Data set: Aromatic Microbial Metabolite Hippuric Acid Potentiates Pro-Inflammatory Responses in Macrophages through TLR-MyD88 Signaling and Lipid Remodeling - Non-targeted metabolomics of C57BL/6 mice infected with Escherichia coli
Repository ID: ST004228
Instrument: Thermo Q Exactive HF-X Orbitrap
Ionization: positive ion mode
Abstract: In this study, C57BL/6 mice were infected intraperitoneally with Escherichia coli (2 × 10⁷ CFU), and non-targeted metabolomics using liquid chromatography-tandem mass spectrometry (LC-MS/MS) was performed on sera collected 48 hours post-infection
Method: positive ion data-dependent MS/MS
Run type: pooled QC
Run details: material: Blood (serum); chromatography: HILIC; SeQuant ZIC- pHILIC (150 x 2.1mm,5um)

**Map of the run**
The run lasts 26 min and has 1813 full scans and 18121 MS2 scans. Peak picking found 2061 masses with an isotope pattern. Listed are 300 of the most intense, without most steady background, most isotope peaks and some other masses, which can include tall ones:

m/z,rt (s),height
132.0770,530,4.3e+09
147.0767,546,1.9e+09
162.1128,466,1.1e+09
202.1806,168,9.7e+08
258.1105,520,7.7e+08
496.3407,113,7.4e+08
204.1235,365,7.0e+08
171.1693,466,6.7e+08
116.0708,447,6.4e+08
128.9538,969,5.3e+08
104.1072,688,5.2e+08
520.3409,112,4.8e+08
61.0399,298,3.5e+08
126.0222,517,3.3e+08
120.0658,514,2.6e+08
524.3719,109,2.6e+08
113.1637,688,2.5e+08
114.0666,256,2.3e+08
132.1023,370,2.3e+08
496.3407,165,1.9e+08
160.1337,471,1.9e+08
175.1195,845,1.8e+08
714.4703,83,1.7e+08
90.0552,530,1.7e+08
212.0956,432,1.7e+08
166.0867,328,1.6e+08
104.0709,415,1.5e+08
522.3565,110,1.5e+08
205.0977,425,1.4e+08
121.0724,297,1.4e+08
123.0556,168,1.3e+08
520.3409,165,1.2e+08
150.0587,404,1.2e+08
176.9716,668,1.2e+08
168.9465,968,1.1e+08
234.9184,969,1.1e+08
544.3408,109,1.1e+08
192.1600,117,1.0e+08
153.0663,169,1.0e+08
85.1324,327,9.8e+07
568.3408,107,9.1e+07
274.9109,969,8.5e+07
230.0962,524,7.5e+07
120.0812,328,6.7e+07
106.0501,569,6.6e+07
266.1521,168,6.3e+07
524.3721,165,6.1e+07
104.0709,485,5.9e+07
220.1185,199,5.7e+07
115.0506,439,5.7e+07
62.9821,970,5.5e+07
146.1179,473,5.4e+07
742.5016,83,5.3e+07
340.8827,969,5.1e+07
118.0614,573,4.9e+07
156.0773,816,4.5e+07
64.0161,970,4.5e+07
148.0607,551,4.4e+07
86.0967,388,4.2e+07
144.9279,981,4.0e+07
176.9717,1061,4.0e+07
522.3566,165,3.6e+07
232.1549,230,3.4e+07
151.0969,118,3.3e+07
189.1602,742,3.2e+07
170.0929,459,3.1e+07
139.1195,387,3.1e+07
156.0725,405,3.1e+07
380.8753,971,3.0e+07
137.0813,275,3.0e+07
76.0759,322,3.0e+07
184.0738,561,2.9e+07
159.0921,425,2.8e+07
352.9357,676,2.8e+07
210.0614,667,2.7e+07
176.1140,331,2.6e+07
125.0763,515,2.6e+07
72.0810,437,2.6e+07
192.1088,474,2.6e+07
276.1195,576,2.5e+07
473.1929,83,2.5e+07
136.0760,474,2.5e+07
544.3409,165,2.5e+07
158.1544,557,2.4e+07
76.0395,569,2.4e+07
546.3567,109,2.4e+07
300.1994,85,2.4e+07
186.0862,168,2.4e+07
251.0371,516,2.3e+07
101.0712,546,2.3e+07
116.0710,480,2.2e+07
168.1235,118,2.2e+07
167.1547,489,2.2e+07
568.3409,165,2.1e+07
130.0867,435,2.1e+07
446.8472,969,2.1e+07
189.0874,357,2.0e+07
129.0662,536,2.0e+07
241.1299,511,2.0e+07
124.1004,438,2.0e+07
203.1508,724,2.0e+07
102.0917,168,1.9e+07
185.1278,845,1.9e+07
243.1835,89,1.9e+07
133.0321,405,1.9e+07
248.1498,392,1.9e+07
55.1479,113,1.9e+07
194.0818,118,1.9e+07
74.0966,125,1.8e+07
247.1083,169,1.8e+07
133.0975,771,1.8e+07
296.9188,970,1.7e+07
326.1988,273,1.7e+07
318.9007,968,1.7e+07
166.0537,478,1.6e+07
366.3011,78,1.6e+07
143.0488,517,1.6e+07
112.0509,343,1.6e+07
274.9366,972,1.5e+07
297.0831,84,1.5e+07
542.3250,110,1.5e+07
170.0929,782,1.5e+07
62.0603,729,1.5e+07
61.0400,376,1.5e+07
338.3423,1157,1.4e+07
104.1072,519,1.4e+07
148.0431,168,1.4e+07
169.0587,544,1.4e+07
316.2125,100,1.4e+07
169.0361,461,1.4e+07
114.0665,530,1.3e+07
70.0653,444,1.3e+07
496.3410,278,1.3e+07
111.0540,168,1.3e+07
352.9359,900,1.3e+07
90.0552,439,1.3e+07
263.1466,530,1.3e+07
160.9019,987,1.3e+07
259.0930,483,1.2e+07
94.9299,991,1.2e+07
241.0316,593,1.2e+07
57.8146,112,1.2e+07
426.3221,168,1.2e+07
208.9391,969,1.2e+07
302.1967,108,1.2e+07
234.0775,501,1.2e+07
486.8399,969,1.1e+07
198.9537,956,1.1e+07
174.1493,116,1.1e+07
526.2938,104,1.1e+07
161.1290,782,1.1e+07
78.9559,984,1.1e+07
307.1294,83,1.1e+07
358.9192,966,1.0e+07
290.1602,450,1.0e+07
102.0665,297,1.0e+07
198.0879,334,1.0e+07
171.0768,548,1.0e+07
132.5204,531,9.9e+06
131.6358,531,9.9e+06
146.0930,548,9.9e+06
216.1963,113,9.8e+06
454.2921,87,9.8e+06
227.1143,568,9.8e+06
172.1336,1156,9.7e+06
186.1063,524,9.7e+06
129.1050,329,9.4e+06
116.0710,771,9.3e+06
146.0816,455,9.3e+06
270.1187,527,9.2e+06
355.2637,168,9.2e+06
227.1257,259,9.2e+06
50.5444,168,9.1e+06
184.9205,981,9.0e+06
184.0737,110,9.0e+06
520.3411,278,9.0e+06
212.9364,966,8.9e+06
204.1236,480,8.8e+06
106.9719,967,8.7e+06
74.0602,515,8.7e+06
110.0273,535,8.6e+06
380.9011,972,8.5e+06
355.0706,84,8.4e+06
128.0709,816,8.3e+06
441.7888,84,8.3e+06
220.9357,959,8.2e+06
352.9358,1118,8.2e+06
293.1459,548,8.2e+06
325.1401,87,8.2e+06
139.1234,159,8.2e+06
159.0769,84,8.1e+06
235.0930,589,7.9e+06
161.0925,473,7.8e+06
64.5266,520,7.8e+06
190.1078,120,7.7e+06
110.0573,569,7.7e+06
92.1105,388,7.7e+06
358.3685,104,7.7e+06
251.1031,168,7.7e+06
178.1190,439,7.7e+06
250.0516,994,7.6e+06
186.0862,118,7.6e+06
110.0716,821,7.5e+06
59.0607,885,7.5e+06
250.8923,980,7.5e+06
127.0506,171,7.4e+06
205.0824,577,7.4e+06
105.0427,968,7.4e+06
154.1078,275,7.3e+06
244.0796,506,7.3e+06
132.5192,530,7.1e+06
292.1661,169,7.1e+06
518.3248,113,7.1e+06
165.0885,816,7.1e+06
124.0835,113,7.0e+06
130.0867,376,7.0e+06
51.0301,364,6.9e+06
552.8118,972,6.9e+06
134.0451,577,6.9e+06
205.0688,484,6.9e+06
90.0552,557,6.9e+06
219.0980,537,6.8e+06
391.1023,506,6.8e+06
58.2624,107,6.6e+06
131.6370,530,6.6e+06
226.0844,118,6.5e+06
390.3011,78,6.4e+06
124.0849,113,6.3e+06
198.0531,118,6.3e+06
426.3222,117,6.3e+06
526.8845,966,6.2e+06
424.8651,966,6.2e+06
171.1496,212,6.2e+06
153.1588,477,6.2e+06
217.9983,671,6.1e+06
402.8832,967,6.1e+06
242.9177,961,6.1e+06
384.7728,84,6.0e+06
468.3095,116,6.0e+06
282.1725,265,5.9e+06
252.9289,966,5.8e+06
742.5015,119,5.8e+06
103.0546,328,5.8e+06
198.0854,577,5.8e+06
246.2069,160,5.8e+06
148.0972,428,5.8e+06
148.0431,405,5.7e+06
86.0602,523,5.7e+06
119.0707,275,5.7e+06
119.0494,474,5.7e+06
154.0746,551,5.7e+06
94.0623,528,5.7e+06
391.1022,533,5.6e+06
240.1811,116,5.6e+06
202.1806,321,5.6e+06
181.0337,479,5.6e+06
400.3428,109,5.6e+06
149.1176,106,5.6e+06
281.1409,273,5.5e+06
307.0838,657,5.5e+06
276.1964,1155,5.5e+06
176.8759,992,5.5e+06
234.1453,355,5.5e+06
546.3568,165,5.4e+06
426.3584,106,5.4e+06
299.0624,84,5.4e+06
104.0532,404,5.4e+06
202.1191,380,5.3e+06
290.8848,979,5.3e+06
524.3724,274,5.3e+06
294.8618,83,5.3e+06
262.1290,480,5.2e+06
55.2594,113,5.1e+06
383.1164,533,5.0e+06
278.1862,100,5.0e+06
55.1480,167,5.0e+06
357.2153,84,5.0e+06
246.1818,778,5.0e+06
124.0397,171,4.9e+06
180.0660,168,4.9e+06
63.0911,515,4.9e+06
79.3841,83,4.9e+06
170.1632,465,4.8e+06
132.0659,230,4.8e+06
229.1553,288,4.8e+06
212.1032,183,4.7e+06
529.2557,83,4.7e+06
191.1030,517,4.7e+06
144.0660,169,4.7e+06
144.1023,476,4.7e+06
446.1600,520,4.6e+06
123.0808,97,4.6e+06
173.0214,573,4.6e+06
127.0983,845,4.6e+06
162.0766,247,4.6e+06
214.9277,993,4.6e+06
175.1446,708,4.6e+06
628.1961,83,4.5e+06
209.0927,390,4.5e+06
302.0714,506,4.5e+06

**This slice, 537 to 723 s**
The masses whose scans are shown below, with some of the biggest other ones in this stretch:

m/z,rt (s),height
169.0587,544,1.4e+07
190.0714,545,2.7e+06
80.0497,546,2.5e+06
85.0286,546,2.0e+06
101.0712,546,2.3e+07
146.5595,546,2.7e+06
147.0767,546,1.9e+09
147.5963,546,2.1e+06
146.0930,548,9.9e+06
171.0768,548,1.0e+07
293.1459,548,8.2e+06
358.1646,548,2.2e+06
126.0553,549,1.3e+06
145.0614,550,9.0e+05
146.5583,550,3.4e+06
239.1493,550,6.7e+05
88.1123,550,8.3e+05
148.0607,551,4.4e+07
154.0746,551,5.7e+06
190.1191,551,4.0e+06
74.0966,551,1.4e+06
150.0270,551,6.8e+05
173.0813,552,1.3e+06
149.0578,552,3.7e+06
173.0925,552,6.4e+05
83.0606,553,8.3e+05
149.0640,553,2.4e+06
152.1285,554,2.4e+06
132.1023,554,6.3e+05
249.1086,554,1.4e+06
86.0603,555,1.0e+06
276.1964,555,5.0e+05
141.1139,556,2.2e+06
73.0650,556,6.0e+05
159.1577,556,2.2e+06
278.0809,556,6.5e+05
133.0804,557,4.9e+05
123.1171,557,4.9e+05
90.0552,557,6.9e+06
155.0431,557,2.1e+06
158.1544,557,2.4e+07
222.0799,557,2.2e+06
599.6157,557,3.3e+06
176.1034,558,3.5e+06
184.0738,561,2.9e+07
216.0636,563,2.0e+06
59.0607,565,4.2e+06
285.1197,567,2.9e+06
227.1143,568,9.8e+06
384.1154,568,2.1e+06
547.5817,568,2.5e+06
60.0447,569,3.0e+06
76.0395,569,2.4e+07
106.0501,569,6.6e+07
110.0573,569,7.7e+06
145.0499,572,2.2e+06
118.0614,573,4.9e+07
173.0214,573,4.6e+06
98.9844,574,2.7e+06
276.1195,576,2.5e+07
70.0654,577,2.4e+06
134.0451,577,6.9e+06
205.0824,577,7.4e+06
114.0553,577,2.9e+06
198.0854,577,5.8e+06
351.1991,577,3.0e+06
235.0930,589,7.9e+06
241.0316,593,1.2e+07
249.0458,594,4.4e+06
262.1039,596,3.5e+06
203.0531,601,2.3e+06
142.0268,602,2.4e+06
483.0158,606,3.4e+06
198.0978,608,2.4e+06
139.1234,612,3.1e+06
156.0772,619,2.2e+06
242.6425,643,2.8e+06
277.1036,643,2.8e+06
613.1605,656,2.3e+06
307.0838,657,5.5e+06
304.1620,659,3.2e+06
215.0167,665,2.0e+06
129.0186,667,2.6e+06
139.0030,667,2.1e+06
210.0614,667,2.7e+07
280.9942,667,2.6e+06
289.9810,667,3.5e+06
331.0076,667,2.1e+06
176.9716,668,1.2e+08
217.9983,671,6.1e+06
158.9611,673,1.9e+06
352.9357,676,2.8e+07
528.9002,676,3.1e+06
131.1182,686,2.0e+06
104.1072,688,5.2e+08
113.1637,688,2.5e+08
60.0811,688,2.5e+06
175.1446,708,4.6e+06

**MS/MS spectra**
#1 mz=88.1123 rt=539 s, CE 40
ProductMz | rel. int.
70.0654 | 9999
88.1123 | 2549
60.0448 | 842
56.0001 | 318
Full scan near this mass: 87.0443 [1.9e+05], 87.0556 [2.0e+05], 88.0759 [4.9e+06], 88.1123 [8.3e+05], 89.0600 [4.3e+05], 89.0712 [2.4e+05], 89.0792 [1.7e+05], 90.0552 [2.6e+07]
Ion formula C5H14N+; adduct and structure open. The spectrum may be mixed.

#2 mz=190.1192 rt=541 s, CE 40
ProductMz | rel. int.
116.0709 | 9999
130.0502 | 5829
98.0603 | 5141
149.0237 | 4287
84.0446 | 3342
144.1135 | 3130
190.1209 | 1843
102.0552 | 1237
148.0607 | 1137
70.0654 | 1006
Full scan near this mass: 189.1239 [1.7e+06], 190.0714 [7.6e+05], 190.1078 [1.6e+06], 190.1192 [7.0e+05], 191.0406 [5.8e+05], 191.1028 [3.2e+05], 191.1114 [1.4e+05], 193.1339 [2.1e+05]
Ion C7H16N3O3+, likely [M+H]+ of C7H15N3O3; structure open. Estimated probability 0.85. The spectrum may be mixed.
Annotated peaks:
  70.0654 = C4H8N+ (C3H8N2O3 lost)
  84.0446 = C4H6NO+ (C3H10N2O2 lost)
  98.0603 = C5H8NO+ (C2H8N2O2 lost)
  102.0552 = C4H8NO2+ (C3H8N2O lost)
  116.0709 = C5H10NO2+ (C2H6N2O lost)
  130.0502 = C5H8NO3+ (C2H8N2 lost)
  144.1135 = C6H14N3O+ (CH2O2 lost)
  190.1209 = precursor

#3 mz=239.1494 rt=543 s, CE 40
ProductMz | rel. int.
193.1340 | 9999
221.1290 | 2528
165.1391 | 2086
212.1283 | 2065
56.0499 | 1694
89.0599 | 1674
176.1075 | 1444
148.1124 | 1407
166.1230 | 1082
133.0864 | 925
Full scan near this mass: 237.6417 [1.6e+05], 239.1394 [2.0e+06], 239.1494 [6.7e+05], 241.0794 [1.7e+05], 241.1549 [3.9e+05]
Best ion formula, uncertain: C10H23O6+. The call may need more than this one scan. Much of the strong signal is not assigned to this ion. The spectrum may be mixed.

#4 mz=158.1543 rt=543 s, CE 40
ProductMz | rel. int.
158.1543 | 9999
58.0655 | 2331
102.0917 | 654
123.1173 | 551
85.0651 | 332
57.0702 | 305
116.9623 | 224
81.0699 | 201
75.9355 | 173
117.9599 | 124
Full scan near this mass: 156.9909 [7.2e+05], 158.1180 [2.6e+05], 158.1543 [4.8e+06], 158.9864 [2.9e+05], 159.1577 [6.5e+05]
Likely 2,2,6,6-Tetramethyl-4-piperidinol, CC1(C)CC(O)CC(C)(C)N1 (C9H19NO, [M+H]+). Estimated probability 0.76.
Annotated peaks:
  57.0702 = C4H9+ (C5H11NO lost)
  58.0655 = C3H8N+ (C6H12O lost)
  81.0699 = C6H9+
  85.0651 = C5H9O+ (C4H11N lost)
  102.0917 = C5H12NO+ (C4H8 lost)
  123.1173 = C9H15+ (H2O + NH3 lost)
  158.1543 = precursor
Ranked candidates for C9H19NO [M+H]+:
  0.76 2,2,6,6-Tetramethyl-4-piperidinol, CC1(C)CC(O)CC(C)(C)N1
  0.24 none of these

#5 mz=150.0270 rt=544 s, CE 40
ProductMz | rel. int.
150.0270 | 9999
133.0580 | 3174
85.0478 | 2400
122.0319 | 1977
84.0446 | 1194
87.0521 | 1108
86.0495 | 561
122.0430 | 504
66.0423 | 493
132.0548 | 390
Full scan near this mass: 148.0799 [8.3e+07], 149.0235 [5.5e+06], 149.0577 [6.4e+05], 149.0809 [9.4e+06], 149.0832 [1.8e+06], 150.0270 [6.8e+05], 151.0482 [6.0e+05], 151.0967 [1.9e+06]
Precursor loses CO to 122.0319.

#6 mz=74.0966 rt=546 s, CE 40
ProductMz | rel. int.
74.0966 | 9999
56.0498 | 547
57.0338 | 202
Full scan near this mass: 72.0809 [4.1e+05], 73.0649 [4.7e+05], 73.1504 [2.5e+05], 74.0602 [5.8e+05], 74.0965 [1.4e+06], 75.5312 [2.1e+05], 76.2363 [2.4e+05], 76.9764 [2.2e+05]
Ion formula C4H12N+; adduct and structure open. May be an in-source fragment.

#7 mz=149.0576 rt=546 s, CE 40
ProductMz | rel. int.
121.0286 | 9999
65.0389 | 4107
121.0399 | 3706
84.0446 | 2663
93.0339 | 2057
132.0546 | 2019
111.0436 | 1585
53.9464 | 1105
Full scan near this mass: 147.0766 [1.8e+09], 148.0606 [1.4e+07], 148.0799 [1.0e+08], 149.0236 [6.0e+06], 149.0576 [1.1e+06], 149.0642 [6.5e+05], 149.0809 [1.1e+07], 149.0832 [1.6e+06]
By mass alone: 93.0339 C6H5O+, 84.0446 C4H6NO+, 65.0389 C5H5+. The spectrum may be mixed.

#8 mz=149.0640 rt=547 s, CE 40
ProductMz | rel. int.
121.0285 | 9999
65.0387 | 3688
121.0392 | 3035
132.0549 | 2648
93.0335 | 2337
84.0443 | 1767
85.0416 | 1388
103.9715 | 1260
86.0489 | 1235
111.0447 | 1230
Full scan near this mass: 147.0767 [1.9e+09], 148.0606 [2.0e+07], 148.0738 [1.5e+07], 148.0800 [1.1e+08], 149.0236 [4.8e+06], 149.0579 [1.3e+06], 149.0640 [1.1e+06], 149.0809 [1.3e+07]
Best ion formula, uncertain: C5H10NO4+. What was isolated is the M+1 isotope of that ion. The spectrum may be mixed.

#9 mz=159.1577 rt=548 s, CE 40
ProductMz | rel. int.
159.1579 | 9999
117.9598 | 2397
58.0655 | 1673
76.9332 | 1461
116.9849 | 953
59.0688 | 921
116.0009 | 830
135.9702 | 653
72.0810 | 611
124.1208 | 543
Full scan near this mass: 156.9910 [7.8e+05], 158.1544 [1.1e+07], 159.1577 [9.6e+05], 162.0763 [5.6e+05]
Ion formula C9H20NO+; adduct and structure open. What was isolated is the M+1 isotope of that ion.

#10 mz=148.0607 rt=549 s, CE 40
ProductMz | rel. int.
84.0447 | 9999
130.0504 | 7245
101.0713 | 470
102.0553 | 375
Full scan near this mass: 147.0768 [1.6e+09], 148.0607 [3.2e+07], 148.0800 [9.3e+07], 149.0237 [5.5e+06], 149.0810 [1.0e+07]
Level 2: glutamic acid | C5H9NO4 | [M+H]+ | C(N)(CCC(=O)O)C(=O)O.
Annotated peaks:
  84.0447 = C4H6NO+ (CH2O2 + H2O lost)
  102.0553 = C4H8NO2+ (CH2O2 lost)
  130.0504 = C5H8NO3+ (H2O lost)

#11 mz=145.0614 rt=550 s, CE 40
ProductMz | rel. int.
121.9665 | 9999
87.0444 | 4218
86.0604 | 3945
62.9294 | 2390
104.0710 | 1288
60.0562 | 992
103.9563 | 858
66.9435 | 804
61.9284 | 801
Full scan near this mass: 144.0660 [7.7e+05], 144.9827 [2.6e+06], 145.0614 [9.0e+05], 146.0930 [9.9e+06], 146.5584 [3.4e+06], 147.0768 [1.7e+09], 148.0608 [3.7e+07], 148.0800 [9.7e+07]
By mass alone: 87.0444 C4H7O2+, 86.0604 C4H8NO+. The spectrum may be mixed.

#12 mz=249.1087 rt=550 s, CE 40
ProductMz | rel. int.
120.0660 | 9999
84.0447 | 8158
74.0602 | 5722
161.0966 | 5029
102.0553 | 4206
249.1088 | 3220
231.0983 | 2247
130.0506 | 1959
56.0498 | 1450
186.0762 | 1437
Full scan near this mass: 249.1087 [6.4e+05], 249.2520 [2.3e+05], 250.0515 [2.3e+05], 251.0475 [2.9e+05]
Likely gamma-glutamylthreonine, CC(O)C(NC(=O)CCC(N)C(=O)O)C(=O)O (C9H16N2O6, [M+H]+). Estimated probability 0.76. Likely class: Carboxylic acids and derivatives.
Annotated peaks:
  56.0498 = C3H6N+ (C6H11NO6 lost)
  74.0602 = C3H8NO+ (C6H9NO5 lost)
  84.0447 = C4H6NO+ (C5H11NO5 lost)
  102.0553 = C4H8NO2+ from *CCC(N)C(=O)O
  120.0660 = C4H10NO3+ from *NC(C(=O)O)C(C)O
  130.0506 = C5H8NO3+ from *C(=O)CCC(N)C(=O)O
  186.0762 = C8H12NO4+ (CH5NO2 lost)
  231.0983 = C9H15N2O5+ (H2O lost)
  249.1088 = precursor
Ranked candidates for C9H16N2O6 [M+H]+:
  0.76 gamma-glutamylthreonine, CC(O)C(NC(=O)CCC(N)C(=O)O)C(=O)O
  0.24 none of these

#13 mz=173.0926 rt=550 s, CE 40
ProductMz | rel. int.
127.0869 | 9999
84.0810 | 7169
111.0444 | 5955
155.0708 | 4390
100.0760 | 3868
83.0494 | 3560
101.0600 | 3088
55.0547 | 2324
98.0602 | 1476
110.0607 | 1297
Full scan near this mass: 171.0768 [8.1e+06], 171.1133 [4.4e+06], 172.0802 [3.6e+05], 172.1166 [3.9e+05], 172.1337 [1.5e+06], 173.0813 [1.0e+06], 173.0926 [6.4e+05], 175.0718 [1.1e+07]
Ion formula C7H13N2O3+; adduct and structure open. Estimated probability 1.00.
Annotated peaks:
  55.0547 = C4H7+ (C3H6N2O3 lost)
  83.0494 = C5H7O+ (C2H6N2O2 lost)
  84.0810 = C5H10N+ (C2H3NO3 lost)
  98.0602 = C5H8NO+ (C2H5NO2 lost)
  100.0760 = C5H10NO+ (C2H3NO2 lost)
  101.0600 = C5H9O2+ (C2H4N2O lost)
  110.0607 = C6H8NO+ (CH5NO2 lost)
  111.0444 = C6H7O2+ (CH6N2O lost)
  127.0869 = C6H11N2O+ (CH2O2 lost)

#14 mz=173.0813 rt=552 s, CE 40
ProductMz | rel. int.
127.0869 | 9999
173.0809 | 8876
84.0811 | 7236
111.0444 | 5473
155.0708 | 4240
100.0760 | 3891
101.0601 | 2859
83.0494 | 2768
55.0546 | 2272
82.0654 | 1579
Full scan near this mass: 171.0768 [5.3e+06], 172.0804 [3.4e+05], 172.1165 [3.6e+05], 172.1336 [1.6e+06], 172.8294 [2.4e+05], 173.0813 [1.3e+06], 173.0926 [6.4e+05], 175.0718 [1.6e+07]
Precursor loses H2O to 155.0708. By mass alone: 155.0708 C8H11O3+, 127.0869 C6H11N2O+, 111.0444 C6H7O2+, 101.0601 C5H9O2+, 100.0760 C5H10NO+, 83.0494 C5H7O+, 82.0654 C5H8N+, 55.0546 C4H7+.

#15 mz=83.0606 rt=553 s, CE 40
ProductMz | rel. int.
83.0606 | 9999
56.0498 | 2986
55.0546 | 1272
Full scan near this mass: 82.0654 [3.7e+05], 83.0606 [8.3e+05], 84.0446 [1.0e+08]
Ion formula C4H7N2+; adduct and structure open. May be an in-source fragment. Estimated probability 1.00.
Annotated peaks:
  56.0498 = C3H6N+ (HCN lost)
  83.0606 = precursor

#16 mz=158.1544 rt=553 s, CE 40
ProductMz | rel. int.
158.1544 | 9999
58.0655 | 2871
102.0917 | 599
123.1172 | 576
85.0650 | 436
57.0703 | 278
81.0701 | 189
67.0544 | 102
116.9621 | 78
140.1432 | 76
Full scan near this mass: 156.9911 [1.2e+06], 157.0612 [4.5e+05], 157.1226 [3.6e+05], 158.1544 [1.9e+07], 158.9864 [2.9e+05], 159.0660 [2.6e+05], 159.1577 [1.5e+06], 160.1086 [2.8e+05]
Likely 2,2,6,6-Tetramethyl-4-piperidinol, CC1(C)CC(O)CC(C)(C)N1 (C9H19NO, [M+H]+). Estimated probability 0.77.
Annotated peaks:
  57.0703 = C4H9+ (C5H11NO lost)
  58.0655 = C3H8N+ (C6H12O lost)
  81.0701 = C6H9+
  85.0650 = C5H9O+ (C4H11N lost)
  102.0917 = C5H12NO+ (C4H8 lost)
  123.1172 = C9H15+ (H2O + NH3 lost)
  158.1544 = precursor
Ranked candidates for C9H19NO [M+H]+:
  0.77 2,2,6,6-Tetramethyl-4-piperidinol, CC1(C)CC(O)CC(C)(C)N1
  0.23 none of these

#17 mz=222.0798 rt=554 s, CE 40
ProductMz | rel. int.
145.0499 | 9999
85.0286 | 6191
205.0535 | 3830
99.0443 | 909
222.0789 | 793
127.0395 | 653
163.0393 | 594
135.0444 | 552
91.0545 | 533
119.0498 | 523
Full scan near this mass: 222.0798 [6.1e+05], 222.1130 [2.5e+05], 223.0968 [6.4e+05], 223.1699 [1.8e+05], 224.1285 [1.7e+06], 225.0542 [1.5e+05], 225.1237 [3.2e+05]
Ion formula C8H16NO4S+; adduct and structure open. Estimated probability 0.97.
Annotated peaks:
  85.0286 = C4H5O2+ (C4H11NO2S lost)
  91.0545 = C7H7+
  99.0443 = C5H7O2+ (C3H9NO2S lost)
  119.0498 = C8H7O+
  127.0395 = C6H7O3+
  135.0444 = C8H7O2+
  145.0499 = C6H9O4+ (C2H7NS lost)
  205.0535 = C8H13O4S+ (NH3 lost)
  222.0789 = precursor

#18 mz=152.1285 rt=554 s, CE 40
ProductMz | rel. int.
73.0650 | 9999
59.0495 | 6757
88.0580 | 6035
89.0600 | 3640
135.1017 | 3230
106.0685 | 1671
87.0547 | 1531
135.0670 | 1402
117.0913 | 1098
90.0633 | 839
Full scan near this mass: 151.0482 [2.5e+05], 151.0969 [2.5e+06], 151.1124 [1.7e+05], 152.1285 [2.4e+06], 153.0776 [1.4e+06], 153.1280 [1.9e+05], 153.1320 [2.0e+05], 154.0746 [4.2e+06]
Ion formula C6H18NO3+; adduct and structure open. This ion alone may not settle the call. Estimated probability 0.97.
Annotated peaks:
  59.0495 = C3H7O+
  73.0650 = C4H9O+
  89.0600 = C4H9O2+
  117.0913 = C6H13O2+ (H2O + NH3 lost)
  135.1017 = C6H15O3+ (NH3 lost)

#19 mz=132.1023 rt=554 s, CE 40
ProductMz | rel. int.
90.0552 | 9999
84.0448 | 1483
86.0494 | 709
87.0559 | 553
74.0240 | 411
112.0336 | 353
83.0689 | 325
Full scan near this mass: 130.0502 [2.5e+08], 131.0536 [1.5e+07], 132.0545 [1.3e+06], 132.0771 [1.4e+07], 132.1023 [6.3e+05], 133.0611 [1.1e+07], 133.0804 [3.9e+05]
Ion C6H14NO2+, likely [M+H]+ of C6H13NO2; structure open. Estimated probability 0.94.
Annotated peaks:
  74.0240 = C2H4NO2+ (C4H10 lost)
  84.0448 = C4H6NO+
  90.0552 = C3H8NO2+ (C3H6 lost)
Ranked candidates for C6H13NO2 [M+H]+:
  0.05 2-(propan-2-ylamino)propanoic acid, CC(C)NC(C)C(=O)O
  0.05 Leucine, CC(C)CC(N)C(=O)O
  0.90 none of these

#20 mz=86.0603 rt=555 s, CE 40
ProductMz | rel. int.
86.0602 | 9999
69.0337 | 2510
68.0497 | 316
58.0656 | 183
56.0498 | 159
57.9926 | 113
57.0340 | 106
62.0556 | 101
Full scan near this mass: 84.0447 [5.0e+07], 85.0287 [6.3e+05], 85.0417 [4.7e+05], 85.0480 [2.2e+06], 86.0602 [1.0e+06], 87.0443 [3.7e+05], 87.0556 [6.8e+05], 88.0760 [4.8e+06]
Ion formula C4H8NO+; adduct and structure open. Estimated probability 1.00.
Annotated peaks:
  56.0498 = C3H6N+ (CH2O lost)
  57.0340 = C3H5O+ (CH3N lost)
  58.0656 = C3H8N+ (CO lost)
  68.0497 = C4H6N+ (H2O lost)
  69.0337 = C4H5O+ (NH3 lost)
  86.0602 = precursor

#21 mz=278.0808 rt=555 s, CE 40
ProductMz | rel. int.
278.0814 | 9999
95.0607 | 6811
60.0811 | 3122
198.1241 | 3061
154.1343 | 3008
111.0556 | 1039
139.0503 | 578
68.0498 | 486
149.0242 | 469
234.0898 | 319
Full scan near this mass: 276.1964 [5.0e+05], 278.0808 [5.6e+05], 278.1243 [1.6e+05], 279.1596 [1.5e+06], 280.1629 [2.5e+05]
Ion C9H16N3O5S+, likely [M]+ of C9H16N3O5S; structure open. Estimated probability 0.93.
Annotated peaks:
  60.0811 = C3H10N+
  68.0498 = C4H6N+
  95.0607 = C5H7N2+ (C4H9NO5S lost)
  111.0556 = C5H7N2O+ (C4H9NO4S lost)
  139.0503 = C6H7N2O2+ (C3H9NO3S lost)
  149.0242 = C8H5O3+
  154.1343 = C8H16N3+ (CO5S lost)
  198.1241 = C9H16N3O2+ (SO3 lost)
  278.0814 = precursor
Ranked candidates:
  0.15 C[N+](C)(C)C(Cc1cnc(S(=O)(=O)O)[nH]1)C(=O)[O-] as [M]+
  0.09 C[N+](C)(C)C(Cc1cn(S(=O)(=O)O)cn1)C(=O)O as [M]+ (in silico)
  0.76 none of these

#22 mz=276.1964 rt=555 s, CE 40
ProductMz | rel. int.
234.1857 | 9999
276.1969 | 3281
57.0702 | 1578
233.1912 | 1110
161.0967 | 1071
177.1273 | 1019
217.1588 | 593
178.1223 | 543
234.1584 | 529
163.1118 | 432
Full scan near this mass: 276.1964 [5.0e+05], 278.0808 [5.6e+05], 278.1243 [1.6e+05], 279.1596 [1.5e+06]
Ion formula C17H26NO2+; adduct and structure open. Estimated probability 0.93.
Annotated peaks:
  57.0702 = C4H9+
  161.0967 = C11H13O+ (C6H13NO lost)
  163.1118 = C11H15O+ (C6H11NO lost)
  177.1273 = C12H17O+ (C5H9NO lost)
  178.1223 = C11H16NO+ (C6H10O lost)
  217.1588 = C15H21O+ (C2H5NO lost)
  233.1912 = C16H25O+ (HNCO lost)
  234.1857 = C15H24NO+ (C2H2O lost)
  276.1969 = precursor
Ranked candidates for C17H25NO2 [M+H]+:
  0.10 CC(C)(C)c1cc(C2CC(=O)N2)cc(C(C)(C)C)c1O (in silico)
  0.03 3-(3,5-ditert-butyl-2-hydroxyphenyl)prop-2-enamide, CC(C)(C)c1cc(C=CC(N)=O)c(O)c(C(C)(C)C)c1
  0.87 none of these

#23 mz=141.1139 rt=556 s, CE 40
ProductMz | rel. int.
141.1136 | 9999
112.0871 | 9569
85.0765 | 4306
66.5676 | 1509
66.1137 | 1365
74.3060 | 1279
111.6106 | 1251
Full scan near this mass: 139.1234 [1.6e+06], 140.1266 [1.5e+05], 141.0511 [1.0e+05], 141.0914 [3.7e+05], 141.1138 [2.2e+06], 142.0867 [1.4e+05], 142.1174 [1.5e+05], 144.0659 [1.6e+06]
Likely Methenamine, C1N2CN3CN1CN(C2)C3 or a close isomer (C6H12N4, [M+H]+). Estimated probability 0.75.
Annotated peaks:
  85.0765 = C4H9N2+ (C2H4N2 lost)
  112.0871 = C5H10N3+ (CH3N lost)
  141.1136 = precursor
Ranked candidates for C6H12N4 [M+H]+:
  0.32 Methenamine, C1N2CN3CN1CN(C2)C3
  0.68 none of these

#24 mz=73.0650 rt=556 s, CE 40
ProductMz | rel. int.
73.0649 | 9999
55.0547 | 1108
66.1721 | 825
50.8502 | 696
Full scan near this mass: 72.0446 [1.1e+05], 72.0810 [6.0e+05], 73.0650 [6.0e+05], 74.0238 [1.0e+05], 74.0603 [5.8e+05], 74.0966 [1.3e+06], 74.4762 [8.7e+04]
Ion formula C4H9O+; adduct and structure open. This ion alone may not settle the call.

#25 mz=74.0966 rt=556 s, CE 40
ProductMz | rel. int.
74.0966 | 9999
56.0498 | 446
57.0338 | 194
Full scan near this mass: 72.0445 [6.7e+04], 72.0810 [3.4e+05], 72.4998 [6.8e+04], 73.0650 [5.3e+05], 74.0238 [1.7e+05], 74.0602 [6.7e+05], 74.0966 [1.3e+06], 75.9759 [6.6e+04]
Ion formula C4H12N+; adduct and structure open.

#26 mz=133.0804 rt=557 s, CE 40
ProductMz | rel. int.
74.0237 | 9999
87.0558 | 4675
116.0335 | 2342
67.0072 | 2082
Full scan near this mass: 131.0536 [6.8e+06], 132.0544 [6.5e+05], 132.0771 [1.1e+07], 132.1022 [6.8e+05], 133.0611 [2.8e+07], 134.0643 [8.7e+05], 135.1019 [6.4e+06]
[M+H]+ of C4H9N3O2; best candidate, uncertain: Creatine, CN(CC(=O)O)C(=N)N. What was isolated is the M+1 isotope of that ion. Estimated probability 0.63. The spectrum may be mixed.

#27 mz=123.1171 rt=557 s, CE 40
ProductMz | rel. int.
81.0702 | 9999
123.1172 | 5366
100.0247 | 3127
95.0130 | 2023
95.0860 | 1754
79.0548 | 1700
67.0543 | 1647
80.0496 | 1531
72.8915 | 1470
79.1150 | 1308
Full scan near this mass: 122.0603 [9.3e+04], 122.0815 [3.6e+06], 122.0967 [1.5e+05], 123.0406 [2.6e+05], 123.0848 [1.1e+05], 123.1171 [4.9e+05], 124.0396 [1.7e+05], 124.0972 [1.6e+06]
Ion formula C9H15+; adduct and structure open. May be an in-source fragment. Estimated probability 1.00.
Annotated peaks:
  67.0543 = C5H7+ (C4H8 lost)
  79.0548 = C6H7+ (C3H8 lost)
  81.0702 = C6H9+ (C3H6 lost)
  95.0860 = C7H11+ (C2H4 lost)
  123.1172 = precursor

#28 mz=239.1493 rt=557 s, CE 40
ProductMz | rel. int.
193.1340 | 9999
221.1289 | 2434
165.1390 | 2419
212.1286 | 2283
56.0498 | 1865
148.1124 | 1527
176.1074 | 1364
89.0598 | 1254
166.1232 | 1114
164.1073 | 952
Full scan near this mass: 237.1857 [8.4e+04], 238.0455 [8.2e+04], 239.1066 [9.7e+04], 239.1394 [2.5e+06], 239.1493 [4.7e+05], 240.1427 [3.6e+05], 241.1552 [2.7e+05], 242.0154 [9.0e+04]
By mass alone: 166.1232 C10H16NO+, 165.1390 C10H17N2+, 164.1073 C10H14NO+, 89.0598 C4H9O2+, 56.0498 C3H6N+. The spectrum may be mixed.

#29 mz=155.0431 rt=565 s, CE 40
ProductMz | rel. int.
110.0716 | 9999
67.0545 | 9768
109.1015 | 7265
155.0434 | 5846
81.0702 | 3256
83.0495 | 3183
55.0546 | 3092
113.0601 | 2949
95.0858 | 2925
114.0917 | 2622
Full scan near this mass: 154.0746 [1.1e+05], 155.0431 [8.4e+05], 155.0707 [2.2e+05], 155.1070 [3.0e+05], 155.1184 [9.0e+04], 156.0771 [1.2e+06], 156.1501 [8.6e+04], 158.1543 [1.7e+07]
Ion formula C4H8N2NaO3+; adduct and structure open. This ion alone may not settle the call. Much of the strong signal is not assigned to this ion.

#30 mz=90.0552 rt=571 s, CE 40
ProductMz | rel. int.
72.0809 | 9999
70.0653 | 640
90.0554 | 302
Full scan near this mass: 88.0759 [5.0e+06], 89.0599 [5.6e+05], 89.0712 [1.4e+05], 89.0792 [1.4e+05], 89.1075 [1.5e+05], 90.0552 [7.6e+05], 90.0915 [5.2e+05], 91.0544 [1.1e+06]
Ion formula C3H8NO2+; adduct and structure open. May be an in-source fragment. Much of the strong signal is not assigned to this ion.

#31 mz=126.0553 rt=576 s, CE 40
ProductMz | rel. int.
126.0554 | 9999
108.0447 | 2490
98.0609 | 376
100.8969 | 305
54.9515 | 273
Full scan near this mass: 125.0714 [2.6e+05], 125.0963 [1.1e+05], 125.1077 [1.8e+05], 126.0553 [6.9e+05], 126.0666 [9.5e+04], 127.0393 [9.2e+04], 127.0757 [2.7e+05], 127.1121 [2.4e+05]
Ion formula C6H8NO2+; adduct and structure open. Estimated probability 0.98.
Annotated peaks:
  98.0609 = C5H8NO+ (CO lost)
  108.0447 = C6H6NO+ (H2O lost)
  126.0554 = precursor

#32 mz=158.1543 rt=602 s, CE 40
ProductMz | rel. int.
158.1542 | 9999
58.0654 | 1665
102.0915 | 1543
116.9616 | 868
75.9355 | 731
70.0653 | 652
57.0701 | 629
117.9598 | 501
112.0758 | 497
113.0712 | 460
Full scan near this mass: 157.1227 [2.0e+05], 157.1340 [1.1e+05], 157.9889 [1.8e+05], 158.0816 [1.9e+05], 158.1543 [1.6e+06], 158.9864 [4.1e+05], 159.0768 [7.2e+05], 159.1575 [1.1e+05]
Best ion formula, uncertain: C9H20NO+. Estimated probability 0.59.
Annotated peaks:
  57.0701 = C4H9+ (C5H11NO lost)
  58.0654 = C3H8N+ (C6H12O lost)
  70.0653 = C4H8N+ (C5H12O lost)
  102.0915 = C5H12NO+ (C4H8 lost)
  158.1542 = precursor

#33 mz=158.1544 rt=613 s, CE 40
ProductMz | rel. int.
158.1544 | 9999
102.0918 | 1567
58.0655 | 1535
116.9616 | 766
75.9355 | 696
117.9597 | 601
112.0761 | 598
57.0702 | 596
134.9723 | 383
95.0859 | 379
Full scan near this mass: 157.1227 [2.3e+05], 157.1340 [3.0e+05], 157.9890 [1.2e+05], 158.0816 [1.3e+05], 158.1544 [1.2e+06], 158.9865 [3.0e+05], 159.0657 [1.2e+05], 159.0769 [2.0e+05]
Best ion formula, uncertain: C9H20NO+. Estimated probability 0.59.
Annotated peaks:
  57.0702 = C4H9+ (C5H11NO lost)
  58.0655 = C3H8N+ (C6H12O lost)
  95.0859 = C7H11+
  102.0918 = C5H12NO+ (C4H8 lost)
  158.1544 = precursor

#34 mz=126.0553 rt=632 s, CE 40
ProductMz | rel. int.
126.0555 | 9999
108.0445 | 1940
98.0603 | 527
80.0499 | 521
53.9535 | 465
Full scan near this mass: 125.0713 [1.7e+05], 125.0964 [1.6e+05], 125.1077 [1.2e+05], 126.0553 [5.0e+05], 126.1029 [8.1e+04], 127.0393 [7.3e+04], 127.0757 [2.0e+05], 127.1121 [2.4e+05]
Ion C6H8NO2+, likely [M+H]+ of C6H7NO2; structure open. Estimated probability 0.80.
Annotated peaks:
  80.0499 = C5H6N+ (CH2O2 lost)
  98.0603 = C5H8NO+ (CO lost)
  108.0445 = C6H6NO+ (H2O lost)
  126.0555 = precursor

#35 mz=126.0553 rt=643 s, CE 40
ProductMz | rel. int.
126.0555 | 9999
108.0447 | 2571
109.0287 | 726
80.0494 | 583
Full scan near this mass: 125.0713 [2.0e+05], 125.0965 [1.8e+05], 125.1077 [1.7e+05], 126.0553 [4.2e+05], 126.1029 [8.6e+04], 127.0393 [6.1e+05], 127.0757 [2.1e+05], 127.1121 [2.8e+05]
Ion formula C6H8NO2+; adduct and structure open. Estimated probability 0.99.
Annotated peaks:
  80.0494 = C5H6N+ (CH2O2 lost)
  108.0447 = C6H6NO+ (H2O lost)
  109.0287 = C6H5O2+ (NH3 lost)
  126.0555 = precursor
Ranked candidates for C6H7NO2 [M+H]+:
  0.15 4-Aminocatechol, Nc1ccc(O)c(O)c1
  0.05 3-amino-6-hydroxycyclohexa-2,4-dien-1-one, NC1=CC(=O)C(O)C=C1
  0.03 3-aminobenzene-1,2-diol, Nc1cccc(O)c1O
  0.77 none of these

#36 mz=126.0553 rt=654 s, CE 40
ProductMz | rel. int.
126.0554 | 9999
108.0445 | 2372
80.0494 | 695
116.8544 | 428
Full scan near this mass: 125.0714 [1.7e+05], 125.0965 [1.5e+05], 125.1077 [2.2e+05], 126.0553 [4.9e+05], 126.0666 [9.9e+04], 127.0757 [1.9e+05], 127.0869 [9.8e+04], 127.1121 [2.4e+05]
Ion formula C6H8NO2+; adduct and structure open. Estimated probability 0.99.
Annotated peaks:
  80.0494 = C5H6N+ (CH2O2 lost)
  108.0445 = C6H6NO+ (H2O lost)
  126.0554 = precursor

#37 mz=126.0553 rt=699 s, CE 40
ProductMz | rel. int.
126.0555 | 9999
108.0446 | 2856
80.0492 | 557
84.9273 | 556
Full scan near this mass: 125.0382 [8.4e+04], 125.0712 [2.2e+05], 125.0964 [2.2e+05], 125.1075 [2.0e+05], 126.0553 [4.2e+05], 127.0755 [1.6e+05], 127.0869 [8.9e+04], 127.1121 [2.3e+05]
Ion formula C6H8NO2+; adduct and structure open. Estimated probability 0.99.
Annotated peaks:
  80.0492 = C5H6N+ (CH2O2 lost)
  108.0446 = C6H6NO+ (H2O lost)
  126.0555 = precursor

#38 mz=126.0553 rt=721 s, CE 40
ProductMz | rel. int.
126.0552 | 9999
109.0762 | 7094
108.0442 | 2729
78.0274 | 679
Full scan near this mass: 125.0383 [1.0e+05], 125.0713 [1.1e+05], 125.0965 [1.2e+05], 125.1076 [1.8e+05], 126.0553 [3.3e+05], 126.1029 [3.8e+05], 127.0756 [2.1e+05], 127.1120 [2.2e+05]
Best ion formula, uncertain: C6H8NO2+. The spectrum may be mixed.

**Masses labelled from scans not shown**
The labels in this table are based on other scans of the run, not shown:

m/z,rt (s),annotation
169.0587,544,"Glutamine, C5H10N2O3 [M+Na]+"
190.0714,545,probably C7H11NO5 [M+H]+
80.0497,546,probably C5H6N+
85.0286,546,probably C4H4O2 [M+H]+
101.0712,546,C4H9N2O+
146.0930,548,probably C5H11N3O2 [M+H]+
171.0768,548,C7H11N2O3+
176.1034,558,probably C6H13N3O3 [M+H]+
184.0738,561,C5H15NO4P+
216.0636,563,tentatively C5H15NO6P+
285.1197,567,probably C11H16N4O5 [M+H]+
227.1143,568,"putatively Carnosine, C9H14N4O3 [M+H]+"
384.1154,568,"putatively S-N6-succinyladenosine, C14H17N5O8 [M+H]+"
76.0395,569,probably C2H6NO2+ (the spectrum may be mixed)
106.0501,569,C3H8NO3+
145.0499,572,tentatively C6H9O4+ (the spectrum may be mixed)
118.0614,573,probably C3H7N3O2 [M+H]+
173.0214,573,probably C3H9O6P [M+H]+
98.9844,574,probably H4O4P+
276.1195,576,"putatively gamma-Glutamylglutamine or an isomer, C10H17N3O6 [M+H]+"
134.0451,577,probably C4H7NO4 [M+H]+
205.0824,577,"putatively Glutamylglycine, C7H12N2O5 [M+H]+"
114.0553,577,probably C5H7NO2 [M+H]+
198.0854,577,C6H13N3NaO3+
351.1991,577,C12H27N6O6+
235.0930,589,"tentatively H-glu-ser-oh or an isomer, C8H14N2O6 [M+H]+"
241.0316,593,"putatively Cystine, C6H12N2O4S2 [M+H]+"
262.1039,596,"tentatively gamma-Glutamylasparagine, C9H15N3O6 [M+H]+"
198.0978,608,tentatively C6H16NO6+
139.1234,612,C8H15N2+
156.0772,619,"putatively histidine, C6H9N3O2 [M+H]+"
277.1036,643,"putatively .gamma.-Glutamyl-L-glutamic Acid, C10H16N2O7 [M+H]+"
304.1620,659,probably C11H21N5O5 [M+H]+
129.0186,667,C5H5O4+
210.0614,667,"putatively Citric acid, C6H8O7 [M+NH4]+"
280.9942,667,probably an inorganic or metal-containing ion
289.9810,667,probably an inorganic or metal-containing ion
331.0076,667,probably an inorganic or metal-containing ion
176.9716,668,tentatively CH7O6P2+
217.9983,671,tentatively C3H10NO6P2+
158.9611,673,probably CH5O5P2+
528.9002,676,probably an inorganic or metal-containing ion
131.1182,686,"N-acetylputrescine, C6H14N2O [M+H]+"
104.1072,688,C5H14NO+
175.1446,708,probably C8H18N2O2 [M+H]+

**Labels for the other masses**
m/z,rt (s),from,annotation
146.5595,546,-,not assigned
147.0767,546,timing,probably [M+H]+ of the molecule that gives 169.0587 (Glutamine)
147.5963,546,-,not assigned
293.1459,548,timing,probably [2M+H]+ of the molecule that gives 169.0587 (Glutamine)
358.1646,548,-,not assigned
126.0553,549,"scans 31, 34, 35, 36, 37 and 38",probably C6H7NO2 [M+H]+
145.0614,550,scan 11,not assigned
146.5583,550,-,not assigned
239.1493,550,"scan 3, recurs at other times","tentatively C10H23O6+ (the spectrum may be mixed) (perhaps background, or a peak's tail)"
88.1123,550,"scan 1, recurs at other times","probably C5H14N+ (the spectrum may be mixed) (perhaps background, or a peak's tail)"
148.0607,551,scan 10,"putatively glutamic acid, C5H9NO4 [M+H]+"
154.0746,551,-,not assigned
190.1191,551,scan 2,probably C7H15N3O3 [M+H]+ (the spectrum may be mixed)
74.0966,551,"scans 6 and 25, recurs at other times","probably C4H12N+ (perhaps background, or a peak's tail)"
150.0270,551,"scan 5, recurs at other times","not assigned (perhaps background, or a peak's tail)"
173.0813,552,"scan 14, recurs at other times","not assigned (perhaps background, or a peak's tail)"
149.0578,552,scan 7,not assigned
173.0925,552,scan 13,C7H13N2O3+
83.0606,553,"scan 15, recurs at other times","C4H7N2+ (perhaps background, or a peak's tail)"
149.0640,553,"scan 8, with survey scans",probably an isotope peak of 148.0607
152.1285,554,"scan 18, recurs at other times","probably C6H18NO3+ (perhaps background, or a peak's tail)"
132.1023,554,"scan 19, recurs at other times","probably C6H13NO2 [M+H]+ (perhaps background, or a peak's tail)"
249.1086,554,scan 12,"likely gamma-glutamylthreonine, C9H16N2O6 [M+H]+"
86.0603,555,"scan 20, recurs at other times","C4H8NO+ (perhaps background, or a peak's tail)"
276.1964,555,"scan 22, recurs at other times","C17H26NO2+ (perhaps background, or a peak's tail)"
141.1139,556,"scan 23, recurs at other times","likely Methenamine or an isomer, C6H12N4 [M+H]+, usually a lab contaminant (perhaps background, or a peak's tail)"
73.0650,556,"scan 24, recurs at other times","probably C4H9O+ (perhaps background, or a peak's tail)"
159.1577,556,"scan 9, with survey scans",probably an isotope peak of 158.1544
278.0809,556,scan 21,probably C9H16N3O5S [M]+
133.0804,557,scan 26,perhaps an isotope peak of C4H10N3O2+
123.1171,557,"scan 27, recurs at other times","C9H15+ (perhaps background, or a peak's tail)"
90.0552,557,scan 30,probably C3H8NO2+ (the spectrum may be mixed)
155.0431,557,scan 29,probably C4H8N2NaO3+ (the spectrum may be mixed)
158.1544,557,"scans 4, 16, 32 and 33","likely 2,2,6,6-Tetramethyl-4-piperidinol, C9H19NO [M+H]+, usually a lab contaminant"
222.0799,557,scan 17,C8H16NO4S+
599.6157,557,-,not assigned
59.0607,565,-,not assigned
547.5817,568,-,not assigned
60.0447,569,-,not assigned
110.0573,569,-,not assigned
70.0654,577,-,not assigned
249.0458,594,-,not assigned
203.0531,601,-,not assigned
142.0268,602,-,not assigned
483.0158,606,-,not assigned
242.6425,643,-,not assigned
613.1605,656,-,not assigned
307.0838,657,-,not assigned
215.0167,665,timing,probably [M+Na]+ of the molecule that gives 210.0614 (putatively Citric acid)
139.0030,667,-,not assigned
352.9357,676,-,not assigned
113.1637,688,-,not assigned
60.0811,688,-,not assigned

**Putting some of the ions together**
- At 544 s, 3 masses probably come from one molecule, Glutamine (C5H10N2O3): 169.0587 [M+Na]+, 147.0767 [M+H]+ and 293.1459 [2M+H]+.
- At 667 s, 2 masses probably come from one molecule, putatively Citric acid (C6H8O7): 210.0614 [M+NH4]+ and 215.0167 [M+Na]+.